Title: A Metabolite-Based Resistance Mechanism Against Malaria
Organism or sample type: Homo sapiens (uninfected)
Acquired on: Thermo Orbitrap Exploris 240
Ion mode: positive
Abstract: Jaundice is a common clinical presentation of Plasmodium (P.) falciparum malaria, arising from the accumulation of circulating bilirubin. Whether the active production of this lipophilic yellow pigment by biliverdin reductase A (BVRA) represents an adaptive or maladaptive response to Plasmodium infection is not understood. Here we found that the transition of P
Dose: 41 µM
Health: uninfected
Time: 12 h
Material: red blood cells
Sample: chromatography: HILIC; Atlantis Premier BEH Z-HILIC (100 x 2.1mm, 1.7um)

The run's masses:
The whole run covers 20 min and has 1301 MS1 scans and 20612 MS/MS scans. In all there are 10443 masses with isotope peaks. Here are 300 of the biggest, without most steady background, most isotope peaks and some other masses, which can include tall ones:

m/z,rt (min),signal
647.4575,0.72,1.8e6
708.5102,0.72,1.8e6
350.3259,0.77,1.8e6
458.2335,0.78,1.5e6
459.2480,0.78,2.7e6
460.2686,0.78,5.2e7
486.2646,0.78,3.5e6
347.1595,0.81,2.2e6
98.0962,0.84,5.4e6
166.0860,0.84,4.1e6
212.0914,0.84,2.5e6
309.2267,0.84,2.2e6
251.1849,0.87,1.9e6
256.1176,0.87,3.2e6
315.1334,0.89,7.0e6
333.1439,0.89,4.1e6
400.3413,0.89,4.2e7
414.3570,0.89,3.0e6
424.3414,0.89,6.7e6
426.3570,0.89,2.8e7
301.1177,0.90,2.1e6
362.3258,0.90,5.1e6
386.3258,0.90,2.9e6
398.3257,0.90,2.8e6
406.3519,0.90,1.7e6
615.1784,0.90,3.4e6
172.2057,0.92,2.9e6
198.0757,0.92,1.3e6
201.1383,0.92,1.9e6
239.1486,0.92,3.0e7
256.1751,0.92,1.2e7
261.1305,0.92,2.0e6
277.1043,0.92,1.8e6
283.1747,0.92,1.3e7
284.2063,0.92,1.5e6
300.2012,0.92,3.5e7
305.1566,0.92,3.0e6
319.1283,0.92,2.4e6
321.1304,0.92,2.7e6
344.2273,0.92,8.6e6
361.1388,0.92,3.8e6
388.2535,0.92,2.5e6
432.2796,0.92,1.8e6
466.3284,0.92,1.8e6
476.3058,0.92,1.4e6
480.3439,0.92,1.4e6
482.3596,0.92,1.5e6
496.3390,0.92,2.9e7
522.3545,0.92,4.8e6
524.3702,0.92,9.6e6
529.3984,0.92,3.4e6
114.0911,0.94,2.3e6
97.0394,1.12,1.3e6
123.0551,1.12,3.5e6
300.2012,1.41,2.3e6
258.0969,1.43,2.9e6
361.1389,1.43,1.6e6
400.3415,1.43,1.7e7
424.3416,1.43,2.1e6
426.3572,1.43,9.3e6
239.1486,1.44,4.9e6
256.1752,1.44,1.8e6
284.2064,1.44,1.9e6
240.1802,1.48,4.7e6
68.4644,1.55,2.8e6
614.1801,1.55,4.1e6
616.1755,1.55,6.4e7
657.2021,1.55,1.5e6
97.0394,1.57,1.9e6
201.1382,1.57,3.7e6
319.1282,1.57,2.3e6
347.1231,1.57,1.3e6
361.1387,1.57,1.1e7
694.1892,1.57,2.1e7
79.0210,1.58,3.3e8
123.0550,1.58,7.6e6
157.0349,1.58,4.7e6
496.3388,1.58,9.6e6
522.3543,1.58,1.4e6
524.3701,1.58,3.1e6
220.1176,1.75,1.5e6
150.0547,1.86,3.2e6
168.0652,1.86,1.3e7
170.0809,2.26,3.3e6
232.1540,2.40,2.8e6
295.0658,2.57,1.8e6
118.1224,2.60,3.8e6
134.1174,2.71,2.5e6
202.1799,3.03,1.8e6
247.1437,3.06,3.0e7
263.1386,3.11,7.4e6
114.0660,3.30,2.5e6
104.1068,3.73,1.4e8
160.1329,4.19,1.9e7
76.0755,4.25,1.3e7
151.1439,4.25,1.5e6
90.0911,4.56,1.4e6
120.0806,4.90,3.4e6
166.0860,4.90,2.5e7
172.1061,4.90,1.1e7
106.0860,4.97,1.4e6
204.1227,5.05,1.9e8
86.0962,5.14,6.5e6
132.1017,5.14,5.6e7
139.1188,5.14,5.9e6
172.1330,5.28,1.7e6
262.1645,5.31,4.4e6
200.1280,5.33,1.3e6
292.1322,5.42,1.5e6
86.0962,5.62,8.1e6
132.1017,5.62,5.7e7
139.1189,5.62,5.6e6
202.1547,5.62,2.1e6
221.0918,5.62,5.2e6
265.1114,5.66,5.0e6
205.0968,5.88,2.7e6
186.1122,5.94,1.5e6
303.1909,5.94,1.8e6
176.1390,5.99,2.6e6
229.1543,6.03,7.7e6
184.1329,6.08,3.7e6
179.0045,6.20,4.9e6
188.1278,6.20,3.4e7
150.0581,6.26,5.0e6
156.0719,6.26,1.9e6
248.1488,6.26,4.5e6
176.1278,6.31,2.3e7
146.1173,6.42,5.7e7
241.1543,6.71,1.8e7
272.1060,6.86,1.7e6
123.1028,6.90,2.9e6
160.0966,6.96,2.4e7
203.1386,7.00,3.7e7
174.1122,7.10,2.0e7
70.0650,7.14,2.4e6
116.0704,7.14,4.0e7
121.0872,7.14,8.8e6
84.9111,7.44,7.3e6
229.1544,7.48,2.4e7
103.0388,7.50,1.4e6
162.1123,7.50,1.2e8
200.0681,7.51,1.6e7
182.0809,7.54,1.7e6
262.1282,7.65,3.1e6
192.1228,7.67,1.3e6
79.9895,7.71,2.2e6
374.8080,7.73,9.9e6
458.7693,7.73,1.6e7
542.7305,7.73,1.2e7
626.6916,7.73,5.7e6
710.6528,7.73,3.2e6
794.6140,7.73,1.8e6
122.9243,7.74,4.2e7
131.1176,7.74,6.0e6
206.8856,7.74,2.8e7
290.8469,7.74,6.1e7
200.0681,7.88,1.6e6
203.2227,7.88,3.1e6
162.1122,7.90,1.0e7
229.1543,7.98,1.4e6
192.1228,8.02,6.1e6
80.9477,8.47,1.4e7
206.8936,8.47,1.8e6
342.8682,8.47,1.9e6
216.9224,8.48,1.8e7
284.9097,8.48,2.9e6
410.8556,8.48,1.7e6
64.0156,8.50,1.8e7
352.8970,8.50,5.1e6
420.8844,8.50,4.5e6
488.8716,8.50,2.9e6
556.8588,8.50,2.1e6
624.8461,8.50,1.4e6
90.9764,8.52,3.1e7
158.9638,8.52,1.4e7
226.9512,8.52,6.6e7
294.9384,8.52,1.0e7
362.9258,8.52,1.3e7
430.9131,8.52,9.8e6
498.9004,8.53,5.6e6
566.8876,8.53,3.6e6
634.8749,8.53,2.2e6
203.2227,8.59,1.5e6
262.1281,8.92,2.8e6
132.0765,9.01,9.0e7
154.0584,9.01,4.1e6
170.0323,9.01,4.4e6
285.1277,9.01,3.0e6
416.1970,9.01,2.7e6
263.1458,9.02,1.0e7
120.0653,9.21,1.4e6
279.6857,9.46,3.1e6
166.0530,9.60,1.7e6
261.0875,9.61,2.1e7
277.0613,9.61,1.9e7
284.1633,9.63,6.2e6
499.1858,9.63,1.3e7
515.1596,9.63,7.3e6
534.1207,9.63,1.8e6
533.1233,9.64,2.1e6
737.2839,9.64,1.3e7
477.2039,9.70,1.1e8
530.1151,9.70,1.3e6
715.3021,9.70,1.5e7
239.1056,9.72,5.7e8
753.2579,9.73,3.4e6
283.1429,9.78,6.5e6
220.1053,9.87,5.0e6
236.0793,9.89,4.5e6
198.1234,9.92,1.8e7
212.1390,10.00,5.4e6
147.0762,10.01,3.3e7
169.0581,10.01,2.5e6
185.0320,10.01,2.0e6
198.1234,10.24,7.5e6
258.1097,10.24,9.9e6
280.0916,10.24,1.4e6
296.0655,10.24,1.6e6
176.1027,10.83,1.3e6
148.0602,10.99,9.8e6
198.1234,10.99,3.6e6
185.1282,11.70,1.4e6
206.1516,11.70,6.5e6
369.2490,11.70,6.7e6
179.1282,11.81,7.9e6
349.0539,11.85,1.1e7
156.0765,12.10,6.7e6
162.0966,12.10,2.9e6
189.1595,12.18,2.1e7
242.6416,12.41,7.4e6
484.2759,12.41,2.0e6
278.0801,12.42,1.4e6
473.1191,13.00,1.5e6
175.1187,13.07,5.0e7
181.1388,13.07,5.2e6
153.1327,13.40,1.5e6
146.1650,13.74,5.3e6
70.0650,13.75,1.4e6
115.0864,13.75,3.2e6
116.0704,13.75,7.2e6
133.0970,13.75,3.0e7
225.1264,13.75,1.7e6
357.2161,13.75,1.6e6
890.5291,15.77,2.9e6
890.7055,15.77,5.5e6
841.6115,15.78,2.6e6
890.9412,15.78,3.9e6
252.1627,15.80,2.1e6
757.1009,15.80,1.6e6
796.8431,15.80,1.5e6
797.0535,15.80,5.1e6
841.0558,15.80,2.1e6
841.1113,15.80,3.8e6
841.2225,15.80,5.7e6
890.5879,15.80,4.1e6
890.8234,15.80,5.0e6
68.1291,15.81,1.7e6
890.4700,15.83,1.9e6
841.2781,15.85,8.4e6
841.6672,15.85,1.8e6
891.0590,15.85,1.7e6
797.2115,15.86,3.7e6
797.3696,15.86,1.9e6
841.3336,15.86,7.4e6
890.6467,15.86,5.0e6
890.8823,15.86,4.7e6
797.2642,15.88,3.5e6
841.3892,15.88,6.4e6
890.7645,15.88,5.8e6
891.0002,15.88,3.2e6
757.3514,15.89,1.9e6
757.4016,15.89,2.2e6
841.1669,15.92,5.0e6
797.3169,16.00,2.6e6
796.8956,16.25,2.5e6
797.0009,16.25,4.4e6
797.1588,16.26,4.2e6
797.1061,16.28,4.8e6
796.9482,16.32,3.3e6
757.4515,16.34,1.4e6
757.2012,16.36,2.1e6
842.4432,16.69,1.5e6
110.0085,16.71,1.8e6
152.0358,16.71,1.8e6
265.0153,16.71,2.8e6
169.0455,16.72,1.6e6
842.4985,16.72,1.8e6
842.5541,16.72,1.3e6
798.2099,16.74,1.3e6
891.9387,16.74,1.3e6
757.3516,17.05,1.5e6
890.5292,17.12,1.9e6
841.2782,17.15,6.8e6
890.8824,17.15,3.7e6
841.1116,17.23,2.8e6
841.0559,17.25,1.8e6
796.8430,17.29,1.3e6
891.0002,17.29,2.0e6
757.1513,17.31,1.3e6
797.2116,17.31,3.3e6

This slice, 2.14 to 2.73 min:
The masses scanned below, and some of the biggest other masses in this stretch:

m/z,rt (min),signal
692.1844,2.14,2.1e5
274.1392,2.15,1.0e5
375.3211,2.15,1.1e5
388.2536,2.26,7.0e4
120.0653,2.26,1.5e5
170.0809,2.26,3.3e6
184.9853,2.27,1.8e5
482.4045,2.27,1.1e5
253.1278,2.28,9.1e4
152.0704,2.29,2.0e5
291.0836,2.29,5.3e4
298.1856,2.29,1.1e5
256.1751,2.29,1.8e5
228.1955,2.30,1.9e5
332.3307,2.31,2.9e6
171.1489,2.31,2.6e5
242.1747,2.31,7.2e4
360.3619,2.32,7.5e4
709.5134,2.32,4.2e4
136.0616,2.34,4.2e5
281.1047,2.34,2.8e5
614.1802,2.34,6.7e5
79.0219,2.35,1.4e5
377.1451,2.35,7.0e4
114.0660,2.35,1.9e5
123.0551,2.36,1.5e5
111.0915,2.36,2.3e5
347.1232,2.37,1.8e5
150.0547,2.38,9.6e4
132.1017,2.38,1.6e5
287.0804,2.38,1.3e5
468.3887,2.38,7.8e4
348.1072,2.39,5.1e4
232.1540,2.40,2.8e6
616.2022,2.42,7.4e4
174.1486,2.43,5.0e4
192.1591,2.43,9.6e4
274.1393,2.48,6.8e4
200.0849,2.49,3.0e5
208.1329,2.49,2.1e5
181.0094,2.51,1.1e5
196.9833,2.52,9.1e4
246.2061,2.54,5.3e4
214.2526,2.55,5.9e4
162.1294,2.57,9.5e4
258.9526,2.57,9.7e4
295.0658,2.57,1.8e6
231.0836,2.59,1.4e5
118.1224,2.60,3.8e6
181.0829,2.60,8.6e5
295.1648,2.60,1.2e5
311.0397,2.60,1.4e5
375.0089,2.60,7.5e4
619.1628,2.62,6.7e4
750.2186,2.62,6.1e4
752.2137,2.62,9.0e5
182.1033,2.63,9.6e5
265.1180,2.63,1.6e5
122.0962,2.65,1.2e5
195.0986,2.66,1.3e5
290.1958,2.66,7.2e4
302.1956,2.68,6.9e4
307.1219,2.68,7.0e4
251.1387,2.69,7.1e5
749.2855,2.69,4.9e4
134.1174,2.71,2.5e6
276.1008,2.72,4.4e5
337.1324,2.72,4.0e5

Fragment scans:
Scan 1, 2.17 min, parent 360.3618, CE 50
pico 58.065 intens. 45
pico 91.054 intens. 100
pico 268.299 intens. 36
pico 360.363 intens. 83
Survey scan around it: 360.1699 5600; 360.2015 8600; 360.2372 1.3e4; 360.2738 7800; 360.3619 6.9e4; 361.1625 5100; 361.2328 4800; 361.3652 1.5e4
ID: Tentatively Cetalkonium, CCCCCCCCCCCCCCCC[N+](C)(C)Cc1ccccc1 or a related isomer (C25H46N, [M]+). Estimated probability 0.56.

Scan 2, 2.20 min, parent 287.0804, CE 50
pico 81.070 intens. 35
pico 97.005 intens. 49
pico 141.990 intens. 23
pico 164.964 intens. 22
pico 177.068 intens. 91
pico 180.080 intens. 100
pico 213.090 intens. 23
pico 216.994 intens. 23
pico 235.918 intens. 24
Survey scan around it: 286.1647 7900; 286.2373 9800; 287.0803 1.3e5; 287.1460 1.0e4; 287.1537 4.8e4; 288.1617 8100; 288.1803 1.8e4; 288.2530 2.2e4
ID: Ion C9H21O6P2+, likely [M+H]+ of C9H20O6P2; structure open.

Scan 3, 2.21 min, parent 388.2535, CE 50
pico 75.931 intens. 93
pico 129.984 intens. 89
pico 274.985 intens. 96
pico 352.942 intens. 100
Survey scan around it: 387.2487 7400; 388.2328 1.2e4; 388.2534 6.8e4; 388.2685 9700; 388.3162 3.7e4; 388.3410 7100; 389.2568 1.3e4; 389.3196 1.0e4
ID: Ion formula probably C16H38NO9+. A better scan would help confirm this. Some main peaks are unassigned, so the spectrum may be mixed. The spectrum may be mixed.

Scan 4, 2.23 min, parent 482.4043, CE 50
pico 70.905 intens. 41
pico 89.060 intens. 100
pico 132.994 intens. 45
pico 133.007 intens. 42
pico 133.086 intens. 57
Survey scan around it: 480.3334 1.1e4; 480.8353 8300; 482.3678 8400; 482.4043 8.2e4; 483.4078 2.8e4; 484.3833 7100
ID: Ion C25H56NO7+, likely [M+NH4]+ of C25H52O7; structure open. A better scan would help confirm this. Estimated probability 0.83.
Ranked candidates for C25H52O7 [M+NH4]+:
CCCCCCCCCCCCCOCCOCCOCCOCCOCCOCCO 0.23
CC(C)CCCCCCCCCCOCCOCCOCCOCCOCCOCCO 0.04
not listed 0.73

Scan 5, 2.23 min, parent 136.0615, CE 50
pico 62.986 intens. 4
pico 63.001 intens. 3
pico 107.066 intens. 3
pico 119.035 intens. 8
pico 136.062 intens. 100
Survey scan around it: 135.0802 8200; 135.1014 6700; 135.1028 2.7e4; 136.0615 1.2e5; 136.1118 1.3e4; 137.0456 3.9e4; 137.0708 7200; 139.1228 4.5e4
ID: The ion is C5H6N5+.

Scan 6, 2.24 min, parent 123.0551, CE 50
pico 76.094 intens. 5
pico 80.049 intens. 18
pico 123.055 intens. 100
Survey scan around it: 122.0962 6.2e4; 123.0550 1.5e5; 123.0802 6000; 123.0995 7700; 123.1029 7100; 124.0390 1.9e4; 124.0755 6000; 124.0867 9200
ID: Ion C6H7N2O+, likely [M+H]+ of C6H6N2O; structure open. A better scan would help confirm this. Estimated probability 0.78.
Ranked candidates for C6H6N2O [M+H]+:
Nicotinamide, NC(=O)c1cccnc1 0.33
Isonicotinamide, NC(=O)c1ccncc1 0.09
4H-pyrrolo[1,2-e][1,2,5]oxadiazine, C1=NOc2cccn2C1 0.05
not listed 0.53

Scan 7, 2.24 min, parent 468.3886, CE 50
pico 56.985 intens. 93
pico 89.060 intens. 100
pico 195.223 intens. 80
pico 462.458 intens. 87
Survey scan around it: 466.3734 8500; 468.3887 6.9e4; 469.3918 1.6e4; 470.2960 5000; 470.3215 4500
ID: Ion formula probably C24H54NO7+. A better scan would help confirm this. Some main peaks are unassigned, so the spectrum may be mixed.

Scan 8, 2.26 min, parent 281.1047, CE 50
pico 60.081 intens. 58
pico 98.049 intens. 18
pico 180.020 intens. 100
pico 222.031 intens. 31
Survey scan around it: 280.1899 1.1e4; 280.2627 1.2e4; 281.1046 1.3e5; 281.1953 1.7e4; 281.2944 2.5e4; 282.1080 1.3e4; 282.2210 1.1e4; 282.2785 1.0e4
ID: Ion C14H18ClN2O2+, likely [M]+ of C14H18ClN2O2; structure open. Estimated probability 0.83.
Ranked candidates for C14H18ClN2O2 [M]+:
C[N+](C)(C)C(Cc1c[nH]c2ccc(Cl)cc12)C(=O)O (in silico) 0.07
C[N+](C)(C)C(Cc1c[nH]c2c(Cl)cccc12)C(=O)O (in silico) 0.05
not listed 0.88

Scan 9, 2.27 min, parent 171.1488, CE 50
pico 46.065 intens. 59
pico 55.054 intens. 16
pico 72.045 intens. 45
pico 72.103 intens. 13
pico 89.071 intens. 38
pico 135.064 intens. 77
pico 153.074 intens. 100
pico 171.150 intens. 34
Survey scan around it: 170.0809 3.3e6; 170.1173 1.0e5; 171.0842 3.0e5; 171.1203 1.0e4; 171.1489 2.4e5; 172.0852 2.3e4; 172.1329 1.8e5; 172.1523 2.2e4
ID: The ion is C9H19N2O+. The spectrum may be mixed.

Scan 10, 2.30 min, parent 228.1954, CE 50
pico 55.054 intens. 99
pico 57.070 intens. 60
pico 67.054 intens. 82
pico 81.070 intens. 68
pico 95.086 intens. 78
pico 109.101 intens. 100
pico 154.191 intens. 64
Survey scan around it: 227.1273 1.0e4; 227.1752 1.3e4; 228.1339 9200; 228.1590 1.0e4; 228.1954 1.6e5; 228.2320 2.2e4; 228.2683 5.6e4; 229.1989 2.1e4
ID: The ion is C13H26NO2+. Estimated probability 1.00.

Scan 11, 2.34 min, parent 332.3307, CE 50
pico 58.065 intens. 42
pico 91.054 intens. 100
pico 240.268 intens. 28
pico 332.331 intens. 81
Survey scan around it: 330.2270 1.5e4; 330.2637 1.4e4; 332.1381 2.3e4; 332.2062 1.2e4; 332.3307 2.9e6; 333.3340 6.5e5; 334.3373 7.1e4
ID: [M]+ of C23H42N: Benzyl-dimethyl-tetradecylammonium, CCCCCCCCCCCCCC[N+](C)(C)Cc1ccccc1, or an isomer much like it. Estimated probability 0.97. Class: Benzene and substituted derivatives.

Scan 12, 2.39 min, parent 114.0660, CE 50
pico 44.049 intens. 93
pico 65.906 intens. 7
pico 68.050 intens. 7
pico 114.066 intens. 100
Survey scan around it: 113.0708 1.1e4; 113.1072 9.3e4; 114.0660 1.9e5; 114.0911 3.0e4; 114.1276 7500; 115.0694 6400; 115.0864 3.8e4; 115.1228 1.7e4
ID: Ion C4H8N3O+, likely [M+H]+ of C4H7N3O; structure open. Estimated probability 0.83.
Ranked candidates for C4H7N3O [M+H]+:
Creatinine, CN1CC(=O)NC1=N 0.37
not listed 0.63

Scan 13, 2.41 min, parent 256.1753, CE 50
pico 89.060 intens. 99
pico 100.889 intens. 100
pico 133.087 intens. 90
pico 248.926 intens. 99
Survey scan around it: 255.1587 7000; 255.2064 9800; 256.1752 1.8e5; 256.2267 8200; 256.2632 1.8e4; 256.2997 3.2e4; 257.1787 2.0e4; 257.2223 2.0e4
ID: The ion is C10H26NO6+. Another ion of the same compound would help confirm this.

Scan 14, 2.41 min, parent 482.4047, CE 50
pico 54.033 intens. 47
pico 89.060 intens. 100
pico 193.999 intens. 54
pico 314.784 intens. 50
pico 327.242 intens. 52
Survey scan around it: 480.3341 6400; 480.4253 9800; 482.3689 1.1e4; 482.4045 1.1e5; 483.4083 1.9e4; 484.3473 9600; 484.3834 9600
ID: The ion is C25H56NO7+. A better scan would help confirm this.

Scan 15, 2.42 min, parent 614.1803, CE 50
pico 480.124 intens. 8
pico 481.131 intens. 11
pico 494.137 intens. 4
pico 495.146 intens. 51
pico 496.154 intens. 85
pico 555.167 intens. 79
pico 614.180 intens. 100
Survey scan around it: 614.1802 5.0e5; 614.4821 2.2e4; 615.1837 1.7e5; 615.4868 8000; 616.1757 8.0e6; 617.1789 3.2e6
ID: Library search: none. No confident formula.

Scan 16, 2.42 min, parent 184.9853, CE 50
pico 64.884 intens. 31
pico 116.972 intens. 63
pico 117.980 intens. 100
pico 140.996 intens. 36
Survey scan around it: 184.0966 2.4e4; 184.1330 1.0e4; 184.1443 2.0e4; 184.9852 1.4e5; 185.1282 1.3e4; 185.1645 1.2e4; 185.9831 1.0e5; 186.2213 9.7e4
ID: Reads as inorganic or metal-containing ion. Estimated probability 0.65.

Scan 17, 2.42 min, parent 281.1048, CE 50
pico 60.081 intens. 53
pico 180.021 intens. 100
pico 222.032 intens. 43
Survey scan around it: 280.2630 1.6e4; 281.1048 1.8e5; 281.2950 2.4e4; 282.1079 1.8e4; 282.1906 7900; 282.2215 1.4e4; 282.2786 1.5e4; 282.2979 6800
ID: Ion C14H18ClN2O2+, likely [M]+ of C14H18ClN2O2; structure open. Estimated probability 0.84.
Ranked candidates for C14H18ClN2O2 [M]+:
C[N+](C)(C)C(Cc1c[nH]c2ccc(Cl)cc12)C(=O)O (in silico) 0.07
C[N+](C)(C)C(Cc1c[nH]c2c(Cl)cccc12)C(=O)O (in silico) 0.05
not listed 0.88

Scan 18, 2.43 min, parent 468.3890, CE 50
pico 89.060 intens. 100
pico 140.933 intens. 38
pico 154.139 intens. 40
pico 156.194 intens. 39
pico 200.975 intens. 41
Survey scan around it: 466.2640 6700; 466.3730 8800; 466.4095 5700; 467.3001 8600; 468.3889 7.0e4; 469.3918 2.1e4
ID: Ion formula probably C24H54NO7+. A better scan would help confirm this. Some main peaks are unassigned, so the spectrum may be mixed.

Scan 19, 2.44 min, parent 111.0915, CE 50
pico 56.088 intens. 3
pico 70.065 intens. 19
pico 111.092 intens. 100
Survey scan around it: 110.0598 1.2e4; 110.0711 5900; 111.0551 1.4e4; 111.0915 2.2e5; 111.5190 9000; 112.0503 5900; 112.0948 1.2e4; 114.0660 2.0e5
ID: The ion is C6H11N2+. A better scan would help confirm this. Estimated probability 0.97.

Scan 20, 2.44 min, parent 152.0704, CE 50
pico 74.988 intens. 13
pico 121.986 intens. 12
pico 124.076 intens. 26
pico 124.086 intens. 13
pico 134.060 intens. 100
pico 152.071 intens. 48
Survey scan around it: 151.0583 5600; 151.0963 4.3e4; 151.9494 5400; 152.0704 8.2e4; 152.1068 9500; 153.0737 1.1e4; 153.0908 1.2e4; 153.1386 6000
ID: The ion is C8H10NO2+. Estimated probability 1.00.

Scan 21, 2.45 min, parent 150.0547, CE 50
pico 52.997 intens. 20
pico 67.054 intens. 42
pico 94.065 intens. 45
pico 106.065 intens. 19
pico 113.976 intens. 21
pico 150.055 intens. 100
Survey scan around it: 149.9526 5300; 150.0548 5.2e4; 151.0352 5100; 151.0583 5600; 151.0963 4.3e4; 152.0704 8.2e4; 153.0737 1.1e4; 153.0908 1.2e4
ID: The ion is C8H8NO2+. Estimated probability 1.00.

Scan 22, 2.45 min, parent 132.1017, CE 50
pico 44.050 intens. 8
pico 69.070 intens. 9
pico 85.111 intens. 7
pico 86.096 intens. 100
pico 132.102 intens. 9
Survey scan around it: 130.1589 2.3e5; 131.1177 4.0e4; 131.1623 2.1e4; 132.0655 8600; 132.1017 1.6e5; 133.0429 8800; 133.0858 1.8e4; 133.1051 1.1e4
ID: [M+H]+ of C6H13NO2; probably Leucine, CC(C)CC(N)C(=O)O or a near isomer. Estimated probability 0.82.

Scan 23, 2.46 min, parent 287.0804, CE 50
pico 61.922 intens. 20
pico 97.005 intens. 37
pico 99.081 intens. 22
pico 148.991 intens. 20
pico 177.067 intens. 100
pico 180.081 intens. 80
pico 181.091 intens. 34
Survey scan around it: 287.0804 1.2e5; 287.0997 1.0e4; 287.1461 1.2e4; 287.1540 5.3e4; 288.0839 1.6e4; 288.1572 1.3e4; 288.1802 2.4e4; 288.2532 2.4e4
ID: Ion formula probably C9H21O6P2+. Estimated probability 0.70.
Ranked candidates for C9H20O6P2 [M+H]+:
CCC1(COP(C)(=O)OC)COP(C)(=O)OC1 0.37
not listed 0.63

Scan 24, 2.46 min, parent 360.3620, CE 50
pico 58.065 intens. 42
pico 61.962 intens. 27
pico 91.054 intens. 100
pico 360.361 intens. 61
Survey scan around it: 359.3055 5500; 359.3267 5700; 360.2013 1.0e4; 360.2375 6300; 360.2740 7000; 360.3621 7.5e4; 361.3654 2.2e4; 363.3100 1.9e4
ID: Tentatively Cetalkonium, CCCCCCCCCCCCCCCC[N+](C)(C)Cc1ccccc1 or a related isomer (C25H46N, [M]+). Estimated probability 0.63. Class: Benzene and substituted derivatives.

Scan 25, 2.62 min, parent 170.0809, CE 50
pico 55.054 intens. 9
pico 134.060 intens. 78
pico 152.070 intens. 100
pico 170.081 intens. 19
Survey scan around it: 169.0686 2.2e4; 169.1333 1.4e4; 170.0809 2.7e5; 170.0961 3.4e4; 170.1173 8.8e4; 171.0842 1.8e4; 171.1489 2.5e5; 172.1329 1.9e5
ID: Ion C8H12NO3+, likely [M+H]+ of C8H11NO3; structure open. Estimated probability 0.84.
Ranked candidates for C8H11NO3 [M+H]+:
pyridoxine, Cc1ncc(CO)c(CO)c1O 0.48
3-(dihydroxymethyl)-6-ethyl-1H-pyridin-2-one, CCc1ccc(C(O)O)c(=O)[nH]1 0.05
2,5-bis(hydroxymethyl)-4-methylpyridin-3-ol, Cc1c(CO)cnc(CO)c1O 0.04
not listed 0.43

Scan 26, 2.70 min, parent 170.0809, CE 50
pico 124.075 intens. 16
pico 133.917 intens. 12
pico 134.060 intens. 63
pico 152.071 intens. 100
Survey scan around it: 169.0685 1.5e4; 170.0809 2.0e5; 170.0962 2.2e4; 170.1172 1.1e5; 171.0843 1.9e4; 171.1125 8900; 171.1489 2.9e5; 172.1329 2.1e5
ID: Tentatively pyridoxine, Cc1ncc(CO)c(CO)c1O (C8H11NO3, [M+H]+). Estimated probability 0.67. Class: Pyridines and derivatives.
Ranked candidates for C8H11NO3 [M+H]+:
pyridoxine, Cc1ncc(CO)c(CO)c1O 0.67
5,6-bis(hydroxymethyl)-2-methylpyridin-3-ol, Cc1nc(CO)c(CO)cc1O 0.03
[4,5-bis(hydroxymethyl)-3-pyridinyl]methanol, OCc1cncc(CO)c1CO 0.03
not listed 0.27

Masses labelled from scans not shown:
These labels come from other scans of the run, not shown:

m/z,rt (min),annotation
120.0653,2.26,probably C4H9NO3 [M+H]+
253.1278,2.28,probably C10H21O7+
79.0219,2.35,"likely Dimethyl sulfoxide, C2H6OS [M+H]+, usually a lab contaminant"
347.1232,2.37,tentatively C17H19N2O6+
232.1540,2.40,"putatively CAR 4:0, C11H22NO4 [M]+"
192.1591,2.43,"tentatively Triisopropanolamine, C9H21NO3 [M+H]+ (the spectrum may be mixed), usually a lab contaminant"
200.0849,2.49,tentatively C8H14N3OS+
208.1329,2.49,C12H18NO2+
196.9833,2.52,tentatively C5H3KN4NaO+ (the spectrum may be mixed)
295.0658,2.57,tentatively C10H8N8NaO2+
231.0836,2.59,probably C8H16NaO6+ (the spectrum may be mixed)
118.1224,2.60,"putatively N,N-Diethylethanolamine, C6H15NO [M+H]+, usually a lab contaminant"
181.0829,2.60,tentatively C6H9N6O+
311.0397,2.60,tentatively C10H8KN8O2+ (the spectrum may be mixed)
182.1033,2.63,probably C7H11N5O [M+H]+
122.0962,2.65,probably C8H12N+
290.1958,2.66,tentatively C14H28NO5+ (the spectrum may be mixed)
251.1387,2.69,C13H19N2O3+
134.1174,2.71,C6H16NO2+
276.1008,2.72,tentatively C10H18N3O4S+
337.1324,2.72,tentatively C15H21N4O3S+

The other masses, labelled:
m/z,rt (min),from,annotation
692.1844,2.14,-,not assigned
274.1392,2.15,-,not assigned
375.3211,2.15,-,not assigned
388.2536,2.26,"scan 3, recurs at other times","tentatively C16H38NO9+ (the spectrum may be mixed) (perhaps background, or a peak's tail)"
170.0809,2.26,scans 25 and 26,"tentatively pyridoxine, C8H11NO3 [M+H]+"
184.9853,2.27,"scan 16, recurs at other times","probably an inorganic or metal-containing ion (perhaps background, or a peak's tail)"
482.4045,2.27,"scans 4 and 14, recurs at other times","probably C25H52O7 [M+NH4]+ (perhaps background, or a peak's tail)"
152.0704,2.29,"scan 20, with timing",probably [M+H-H2O]+ of the molecule that gives 170.0809 (tentatively pyridoxine)
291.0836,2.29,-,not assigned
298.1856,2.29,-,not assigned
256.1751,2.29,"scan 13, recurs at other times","probably C10H26NO6+ (perhaps background, or a peak's tail)"
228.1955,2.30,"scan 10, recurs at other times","C13H26NO2+ (perhaps background, or a peak's tail)"
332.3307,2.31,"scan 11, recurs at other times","Benzyl-dimethyl-tetradecylammonium or an isomer, C23H42N [M]+, usually a lab contaminant (perhaps background, or a peak's tail)"
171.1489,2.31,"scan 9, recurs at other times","probably C9H19N2O+ (the spectrum may be mixed) (perhaps background, or a peak's tail)"
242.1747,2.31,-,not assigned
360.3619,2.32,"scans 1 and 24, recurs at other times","tentatively Cetalkonium or an isomer, C25H46N [M]+, usually a lab contaminant (perhaps background, or a peak's tail)"
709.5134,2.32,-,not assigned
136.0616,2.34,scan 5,probably C5H6N5+
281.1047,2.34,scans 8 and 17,probably C14H18ClN2O2 [M]+
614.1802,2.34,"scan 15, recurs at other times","not assigned (perhaps background, or a peak's tail)"
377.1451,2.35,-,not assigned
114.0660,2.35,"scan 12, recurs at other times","probably C4H7N3O [M+H]+ (perhaps background, or a peak's tail)"
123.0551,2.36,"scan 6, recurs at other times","probably C6H6N2O [M+H]+ (perhaps background, or a peak's tail)"
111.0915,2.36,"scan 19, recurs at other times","probably C6H11N2+ (perhaps background, or a peak's tail)"
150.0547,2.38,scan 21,C8H8NO2+
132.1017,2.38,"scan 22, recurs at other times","likely Leucine or an isomer, C6H13NO2 [M+H]+ (perhaps background, or a peak's tail)"
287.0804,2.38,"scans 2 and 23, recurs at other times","probably C9H20O6P2 [M+H]+ (perhaps background, or a peak's tail)"
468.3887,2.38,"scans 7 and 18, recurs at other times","tentatively C24H54NO7+ (the spectrum may be mixed) (perhaps background, or a peak's tail)"
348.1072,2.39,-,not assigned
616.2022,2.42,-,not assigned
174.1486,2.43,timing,"probably [M+H-H2O]+ of the molecule that gives 192.1591 (tentatively Triisopropanolamine), usually a lab contaminant"
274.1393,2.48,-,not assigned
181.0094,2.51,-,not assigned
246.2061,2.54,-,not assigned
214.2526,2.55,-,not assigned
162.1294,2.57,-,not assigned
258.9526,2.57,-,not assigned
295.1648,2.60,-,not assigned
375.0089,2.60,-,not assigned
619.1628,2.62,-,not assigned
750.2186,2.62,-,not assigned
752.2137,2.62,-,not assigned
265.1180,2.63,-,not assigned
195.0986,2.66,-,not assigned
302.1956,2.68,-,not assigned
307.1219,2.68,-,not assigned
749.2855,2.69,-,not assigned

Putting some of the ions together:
- At 2.26 min, 2 masses probably come from one molecule, tentatively pyridoxine (C8H11NO3): 170.0809 [M+H]+ and 152.0704 [M+H-H2O]+.
- At 2.43 min, 2 masses probably come from one molecule, tentatively Triisopropanolamine (C9H21NO3), usually a lab contaminant: 192.1591 [M+H]+ and 174.1486 [M+H-H2O]+.